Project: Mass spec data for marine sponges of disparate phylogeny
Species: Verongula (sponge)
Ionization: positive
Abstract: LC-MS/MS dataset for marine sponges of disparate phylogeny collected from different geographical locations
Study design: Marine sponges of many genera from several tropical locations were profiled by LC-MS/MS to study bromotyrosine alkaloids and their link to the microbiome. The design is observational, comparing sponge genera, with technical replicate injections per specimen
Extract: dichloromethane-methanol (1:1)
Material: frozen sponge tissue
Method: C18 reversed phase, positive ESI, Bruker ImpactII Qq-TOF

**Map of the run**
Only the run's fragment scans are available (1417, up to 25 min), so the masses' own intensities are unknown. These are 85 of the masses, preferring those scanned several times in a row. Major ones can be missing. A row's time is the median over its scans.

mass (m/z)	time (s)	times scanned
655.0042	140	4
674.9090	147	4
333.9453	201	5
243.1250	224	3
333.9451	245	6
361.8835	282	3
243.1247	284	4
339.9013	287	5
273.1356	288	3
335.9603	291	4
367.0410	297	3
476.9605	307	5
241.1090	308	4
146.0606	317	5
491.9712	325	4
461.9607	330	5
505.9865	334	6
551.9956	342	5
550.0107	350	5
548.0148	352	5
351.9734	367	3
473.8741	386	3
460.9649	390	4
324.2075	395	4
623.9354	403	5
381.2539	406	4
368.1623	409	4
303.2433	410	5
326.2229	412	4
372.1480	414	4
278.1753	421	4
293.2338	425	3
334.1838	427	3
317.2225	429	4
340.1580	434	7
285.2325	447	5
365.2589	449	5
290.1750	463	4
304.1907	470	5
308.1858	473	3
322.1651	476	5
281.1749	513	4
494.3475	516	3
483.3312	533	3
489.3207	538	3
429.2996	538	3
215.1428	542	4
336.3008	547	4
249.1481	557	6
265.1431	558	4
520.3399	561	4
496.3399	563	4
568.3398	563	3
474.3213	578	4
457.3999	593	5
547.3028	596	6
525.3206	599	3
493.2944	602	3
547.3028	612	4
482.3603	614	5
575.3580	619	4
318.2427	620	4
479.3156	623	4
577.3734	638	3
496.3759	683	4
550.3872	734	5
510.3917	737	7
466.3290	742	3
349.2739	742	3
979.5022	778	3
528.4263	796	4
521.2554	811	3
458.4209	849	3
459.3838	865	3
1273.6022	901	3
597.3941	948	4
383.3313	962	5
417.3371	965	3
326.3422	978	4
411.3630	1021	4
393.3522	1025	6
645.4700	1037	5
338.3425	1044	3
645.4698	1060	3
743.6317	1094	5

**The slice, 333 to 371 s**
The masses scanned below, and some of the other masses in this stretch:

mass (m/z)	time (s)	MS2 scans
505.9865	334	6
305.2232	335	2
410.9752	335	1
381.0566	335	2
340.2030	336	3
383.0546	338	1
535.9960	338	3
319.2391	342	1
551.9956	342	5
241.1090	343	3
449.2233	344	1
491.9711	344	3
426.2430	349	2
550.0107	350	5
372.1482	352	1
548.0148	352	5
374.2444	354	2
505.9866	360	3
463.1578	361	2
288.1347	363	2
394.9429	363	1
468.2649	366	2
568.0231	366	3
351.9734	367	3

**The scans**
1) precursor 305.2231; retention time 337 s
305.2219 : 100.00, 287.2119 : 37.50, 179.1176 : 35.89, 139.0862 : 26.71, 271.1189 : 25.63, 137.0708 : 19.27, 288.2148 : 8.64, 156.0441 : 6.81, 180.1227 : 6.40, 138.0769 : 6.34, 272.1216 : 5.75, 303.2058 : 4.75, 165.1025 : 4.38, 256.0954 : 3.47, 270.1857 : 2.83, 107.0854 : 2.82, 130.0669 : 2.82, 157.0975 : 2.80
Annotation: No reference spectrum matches. Ranked ion formulas (unconfirmed): C18H29N2O2+ 0.84. Top candidate: [M+H]+ of C18H28N2O2. If C18H29N2O2+: fragment formulas: 287.2119 C18H27N2O+, 270.1857 C18H24NO+, 179.1176 C10H15N2O+, 165.1025 C9H13N2O+, 157.0975 C7H13N2O2+, 156.0441 C10H6NO+, 139.0862 C7H11N2O+, 137.0708 C7H9N2O+, 107.0854 C8H11+. Losses from the precursor: H2O to 287.2119.

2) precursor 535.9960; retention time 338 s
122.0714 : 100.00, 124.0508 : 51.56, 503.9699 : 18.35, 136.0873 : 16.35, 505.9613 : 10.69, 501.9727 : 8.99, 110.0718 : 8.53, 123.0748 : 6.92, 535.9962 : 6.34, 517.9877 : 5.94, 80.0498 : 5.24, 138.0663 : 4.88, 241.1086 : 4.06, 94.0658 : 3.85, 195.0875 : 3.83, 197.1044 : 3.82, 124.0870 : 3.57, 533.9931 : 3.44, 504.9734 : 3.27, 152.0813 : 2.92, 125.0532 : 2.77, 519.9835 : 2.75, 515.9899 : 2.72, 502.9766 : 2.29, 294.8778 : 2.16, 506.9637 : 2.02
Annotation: C18H12BrFN7O7+ fits the precursor's mass; [M+H]+ of C18H11BrFN7O7. Structure not assigned.
Fragment ions:
505.9613 C17H8BrFN6O7+•
503.9699 C17H8BrFN7O6+ (loss of CH4O)
501.9727 C17H9BrN7O7+ (loss of CH3F)

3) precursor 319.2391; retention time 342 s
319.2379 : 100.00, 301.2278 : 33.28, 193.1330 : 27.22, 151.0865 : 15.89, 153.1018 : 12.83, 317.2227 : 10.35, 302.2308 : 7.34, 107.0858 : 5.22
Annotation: Ion formula C19H31N2O2+; adduct and structure open.
Fragment ions:
319.2379 C19H31N2O2+ (precursor)
301.2278 C19H29N2O+ (loss of H2O)
193.1330 C11H17N2O+
153.1018 C8H13N2O+
151.0865 C8H11N2O+
107.0858 C8H11+

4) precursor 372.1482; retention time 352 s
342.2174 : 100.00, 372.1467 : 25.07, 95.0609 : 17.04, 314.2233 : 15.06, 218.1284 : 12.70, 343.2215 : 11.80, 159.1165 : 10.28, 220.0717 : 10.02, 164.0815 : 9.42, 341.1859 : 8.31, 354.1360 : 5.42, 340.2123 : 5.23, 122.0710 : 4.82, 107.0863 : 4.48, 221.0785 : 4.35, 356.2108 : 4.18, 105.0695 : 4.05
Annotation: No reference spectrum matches. No confident formula. Low-mass fragments fit 159.1165 C12H15+, 95.0609 C5H7N2+.

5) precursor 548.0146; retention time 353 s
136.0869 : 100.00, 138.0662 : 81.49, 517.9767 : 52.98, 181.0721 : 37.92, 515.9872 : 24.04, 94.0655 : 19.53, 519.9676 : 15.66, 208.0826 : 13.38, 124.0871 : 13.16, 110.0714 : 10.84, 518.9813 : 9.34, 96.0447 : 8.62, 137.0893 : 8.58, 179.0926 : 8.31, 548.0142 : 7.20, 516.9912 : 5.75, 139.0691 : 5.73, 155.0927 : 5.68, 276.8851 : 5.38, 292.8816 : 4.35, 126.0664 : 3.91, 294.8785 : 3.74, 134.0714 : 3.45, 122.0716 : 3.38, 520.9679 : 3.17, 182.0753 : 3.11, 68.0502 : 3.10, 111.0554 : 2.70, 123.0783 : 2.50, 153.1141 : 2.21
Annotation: C18H24Br2N5O5+; most likely C18H23Br2N5O5 as [M+H]+. No structure assigned.
Fragment ions:
548.0142 C18H24Br2N5O5+ (precursor)
515.9872 C17H20Br2N5O4+ (loss of CH4O)
208.0826 C8H10N5O2+
181.0721 C7H9N4O2+
179.0926 C8H11N4O+
155.0927 C6H11N4O+
138.0662 C6H8N3O+
136.0869 C7H10N3+
124.0871 C6H10N3+
110.0714 C5H8N3+
96.0447 C5H6NO+
94.0655 C6H8N+

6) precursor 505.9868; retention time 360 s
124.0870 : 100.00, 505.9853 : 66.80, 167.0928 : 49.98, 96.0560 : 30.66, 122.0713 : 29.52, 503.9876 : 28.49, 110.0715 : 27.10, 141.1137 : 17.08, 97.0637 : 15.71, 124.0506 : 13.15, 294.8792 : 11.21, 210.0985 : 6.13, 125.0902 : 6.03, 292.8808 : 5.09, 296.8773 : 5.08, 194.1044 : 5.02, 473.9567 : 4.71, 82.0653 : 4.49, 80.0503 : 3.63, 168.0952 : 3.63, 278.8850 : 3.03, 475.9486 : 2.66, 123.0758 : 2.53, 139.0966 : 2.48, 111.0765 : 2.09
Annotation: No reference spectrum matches. No confident formula. Low-mass fragments fit 167.0928 C7H11N4O+, 141.1137 C6H13N4+, 124.0870 C6H10N3+, 124.0506 C5H6N3O+, 122.0713 C6H8N3+, 110.0715 C5H8N3+, 96.0560 C4H6N3+. Often a marker: 110.0715 (histidine immonium); isomers are possible.

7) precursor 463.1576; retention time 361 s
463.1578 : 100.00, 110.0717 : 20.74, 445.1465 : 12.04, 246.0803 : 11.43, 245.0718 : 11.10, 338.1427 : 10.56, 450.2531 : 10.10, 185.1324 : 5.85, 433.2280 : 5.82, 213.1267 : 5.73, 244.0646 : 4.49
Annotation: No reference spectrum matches. No confident formula. Losses from the precursor: H2O to 445.1465. Low-mass fragments fit 110.0717 C5H8N3+. Often a marker: 110.0717 (histidine immonium); isomers are possible.

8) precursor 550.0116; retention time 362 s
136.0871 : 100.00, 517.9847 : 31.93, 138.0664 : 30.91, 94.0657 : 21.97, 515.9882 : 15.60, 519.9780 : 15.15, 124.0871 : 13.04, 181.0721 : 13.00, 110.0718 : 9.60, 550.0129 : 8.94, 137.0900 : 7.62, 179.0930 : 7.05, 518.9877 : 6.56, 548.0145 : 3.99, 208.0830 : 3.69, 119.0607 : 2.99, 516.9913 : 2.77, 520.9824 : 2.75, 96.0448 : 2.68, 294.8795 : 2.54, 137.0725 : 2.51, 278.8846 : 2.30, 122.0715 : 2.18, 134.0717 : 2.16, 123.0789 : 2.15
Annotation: Ion C19H14BrFN7O7+; neutral C19H13BrFN7O7, RDBE 16; structure open.
Fragment ions:
550.0129 C19H14BrFN7O7+ (precursor)
519.9780 C18H10BrFN6O7+•
517.9847 C18H10BrFN7O6+ (loss of CH4O)
515.9882 C18H11BrN7O7+ (loss of CH3F)

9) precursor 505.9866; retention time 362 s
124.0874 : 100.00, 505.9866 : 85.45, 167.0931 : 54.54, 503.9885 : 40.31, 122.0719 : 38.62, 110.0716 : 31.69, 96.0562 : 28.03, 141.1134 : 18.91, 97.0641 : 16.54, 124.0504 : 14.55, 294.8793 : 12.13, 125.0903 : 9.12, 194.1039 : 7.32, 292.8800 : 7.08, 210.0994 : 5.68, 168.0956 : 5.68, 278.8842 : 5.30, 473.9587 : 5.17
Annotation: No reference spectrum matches. No confident formula. Low-mass fragments fit 167.0931 C7H11N4O+, 141.1134 C6H13N4+, 124.0504 C5H6N3O+, 110.0716 C5H8N3+. Often a marker: 110.0716 (histidine immonium); isomers are possible.

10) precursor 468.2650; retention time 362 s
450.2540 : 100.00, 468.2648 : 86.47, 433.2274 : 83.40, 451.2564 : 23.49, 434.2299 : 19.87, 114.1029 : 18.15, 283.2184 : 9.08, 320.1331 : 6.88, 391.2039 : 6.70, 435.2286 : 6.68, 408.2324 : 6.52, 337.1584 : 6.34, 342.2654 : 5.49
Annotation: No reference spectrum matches. No confident formula. Losses from the precursor: H2O to 450.2540, H2O + NH3 to 433.2274. Low-mass fragments fit 114.1029 C5H12N3+.

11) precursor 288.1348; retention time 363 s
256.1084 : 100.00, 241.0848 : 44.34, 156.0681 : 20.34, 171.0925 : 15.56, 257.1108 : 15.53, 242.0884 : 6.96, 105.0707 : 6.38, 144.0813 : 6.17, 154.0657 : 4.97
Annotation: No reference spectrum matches. Ranked ion formulas (unconfirmed): C15H18N3O3+ 0.66. Top candidate: [M+H]+ of C15H17N3O3. If C15H18N3O3+: fragment formulas: 256.1084 C14H14N3O2+, 171.0925 C11H11N2+, 154.0657 C11H8N+, 144.0813 C10H10N+, 105.0707 C8H9+. Losses from the precursor: CH4O to 256.1084.

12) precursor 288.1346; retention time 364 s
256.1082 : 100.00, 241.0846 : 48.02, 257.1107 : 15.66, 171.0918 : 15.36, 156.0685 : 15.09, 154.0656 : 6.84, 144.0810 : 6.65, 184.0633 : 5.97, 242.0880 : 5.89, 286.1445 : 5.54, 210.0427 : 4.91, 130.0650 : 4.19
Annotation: Formula only (level 4): ion C15H18N3O3+; adduct uncertain.
Fragment ions:
256.1082 C14H14N3O2+ (loss of CH4O)
241.0846 C13H11N3O2+•
171.0918 C11H11N2+
156.0685 C10H8N2+•
154.0656 C11H8N+
144.0810 C10H10N+
130.0650 C9H8N+

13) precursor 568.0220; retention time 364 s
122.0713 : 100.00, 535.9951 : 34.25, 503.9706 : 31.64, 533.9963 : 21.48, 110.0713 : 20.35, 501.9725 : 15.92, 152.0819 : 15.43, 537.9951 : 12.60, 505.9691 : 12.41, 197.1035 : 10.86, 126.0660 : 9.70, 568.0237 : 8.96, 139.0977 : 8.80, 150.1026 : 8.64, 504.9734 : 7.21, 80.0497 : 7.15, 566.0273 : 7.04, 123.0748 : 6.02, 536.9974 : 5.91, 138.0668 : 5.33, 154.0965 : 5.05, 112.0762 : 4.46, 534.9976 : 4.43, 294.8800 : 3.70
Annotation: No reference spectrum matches. No confident formula. Losses from the precursor: CH4O to 535.9951. Low-mass fragments fit 152.0819 C7H10N3O+, 150.1026 C8H12N3+, 139.0977 C6H11N4+, 126.0660 C5H8N3O+, 122.0713 C6H8N3+, 110.0713 C5H8N3+, 80.0497 C5H6N+. Often a marker: 110.0713 (histidine immonium); isomers are possible.

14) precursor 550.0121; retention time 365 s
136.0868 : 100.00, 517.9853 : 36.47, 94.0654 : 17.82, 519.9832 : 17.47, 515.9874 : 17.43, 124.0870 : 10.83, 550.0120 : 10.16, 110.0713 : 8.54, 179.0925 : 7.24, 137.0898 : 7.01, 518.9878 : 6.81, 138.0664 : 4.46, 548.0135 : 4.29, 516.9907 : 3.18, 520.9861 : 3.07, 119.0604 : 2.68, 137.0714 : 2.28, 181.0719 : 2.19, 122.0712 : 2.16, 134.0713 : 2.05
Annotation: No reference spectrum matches. No confident formula. Losses from the precursor: CH4O to 517.9853. Low-mass fragments fit 136.0868 C7H10N3+, 124.0870 C6H10N3+, 110.0713 C5H8N3+, 94.0654 C6H8N+.

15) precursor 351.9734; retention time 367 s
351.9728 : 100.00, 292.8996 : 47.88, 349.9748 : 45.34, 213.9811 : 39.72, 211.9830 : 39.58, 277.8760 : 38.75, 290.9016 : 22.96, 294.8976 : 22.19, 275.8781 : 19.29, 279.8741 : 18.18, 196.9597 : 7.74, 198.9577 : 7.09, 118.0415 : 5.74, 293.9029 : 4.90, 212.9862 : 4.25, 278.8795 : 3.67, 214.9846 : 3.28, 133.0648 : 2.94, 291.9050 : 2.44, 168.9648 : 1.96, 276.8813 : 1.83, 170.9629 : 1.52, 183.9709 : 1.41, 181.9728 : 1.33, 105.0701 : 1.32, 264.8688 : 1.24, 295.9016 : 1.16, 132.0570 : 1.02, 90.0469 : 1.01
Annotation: Reads as inorganic or metal-containing ion.

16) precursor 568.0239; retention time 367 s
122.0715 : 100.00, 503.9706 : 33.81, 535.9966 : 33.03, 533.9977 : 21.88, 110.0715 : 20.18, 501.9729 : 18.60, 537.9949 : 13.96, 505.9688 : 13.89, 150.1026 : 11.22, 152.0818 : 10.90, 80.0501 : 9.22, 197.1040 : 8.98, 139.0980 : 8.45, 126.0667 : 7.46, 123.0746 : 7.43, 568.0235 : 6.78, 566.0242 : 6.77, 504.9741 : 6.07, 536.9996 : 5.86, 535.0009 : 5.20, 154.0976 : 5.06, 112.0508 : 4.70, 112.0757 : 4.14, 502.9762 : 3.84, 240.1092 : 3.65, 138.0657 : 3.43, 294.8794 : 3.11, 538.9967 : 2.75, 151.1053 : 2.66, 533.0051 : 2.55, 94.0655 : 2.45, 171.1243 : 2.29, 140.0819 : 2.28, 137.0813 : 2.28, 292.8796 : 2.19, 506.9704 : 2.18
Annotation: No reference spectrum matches. No confident formula. Losses from the precursor: CH4O to 535.9966. Low-mass fragments fit 154.0976 C7H12N3O+, 152.0818 C7H10N3O+, 150.1026 C8H12N3+, 139.0980 C6H11N4+, 122.0715 C6H8N3+, 110.0715 C5H8N3+. Often a marker: 110.0715 (histidine immonium); isomers are possible.

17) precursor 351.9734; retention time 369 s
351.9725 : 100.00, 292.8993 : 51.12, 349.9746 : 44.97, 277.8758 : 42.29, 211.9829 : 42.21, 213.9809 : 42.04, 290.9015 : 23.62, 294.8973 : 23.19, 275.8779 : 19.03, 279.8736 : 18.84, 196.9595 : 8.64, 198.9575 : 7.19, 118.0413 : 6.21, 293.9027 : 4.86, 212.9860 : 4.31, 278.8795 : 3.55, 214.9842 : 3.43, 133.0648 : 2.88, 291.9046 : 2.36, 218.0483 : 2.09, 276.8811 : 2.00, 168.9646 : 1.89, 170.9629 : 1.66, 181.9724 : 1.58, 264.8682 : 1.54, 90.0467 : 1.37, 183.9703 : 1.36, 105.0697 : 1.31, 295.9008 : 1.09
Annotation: Reads as inorganic or metal-containing ion.

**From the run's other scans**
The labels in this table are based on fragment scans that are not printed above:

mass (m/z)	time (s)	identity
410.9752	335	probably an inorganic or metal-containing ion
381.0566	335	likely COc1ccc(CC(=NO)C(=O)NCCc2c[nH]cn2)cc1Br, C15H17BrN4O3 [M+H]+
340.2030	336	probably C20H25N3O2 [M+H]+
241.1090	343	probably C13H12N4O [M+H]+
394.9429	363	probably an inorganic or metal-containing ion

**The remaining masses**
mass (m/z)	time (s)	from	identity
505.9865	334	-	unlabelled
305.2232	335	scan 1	unlabelled
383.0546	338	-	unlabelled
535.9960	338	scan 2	probably C18H11BrFN7O7 [M+H]+
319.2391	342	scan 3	C19H31N2O2+
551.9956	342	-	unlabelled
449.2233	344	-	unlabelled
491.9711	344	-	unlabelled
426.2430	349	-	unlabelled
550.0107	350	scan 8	C19H14BrFN7O7+
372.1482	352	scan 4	unlabelled
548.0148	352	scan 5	probably C18H23Br2N5O5 [M+H]+
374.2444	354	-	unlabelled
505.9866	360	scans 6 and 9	unlabelled
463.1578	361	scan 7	unlabelled
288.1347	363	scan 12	C15H18N3O3+
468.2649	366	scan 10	unlabelled
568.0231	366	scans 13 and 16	unlabelled
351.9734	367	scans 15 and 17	probably an inorganic or metal-containing ion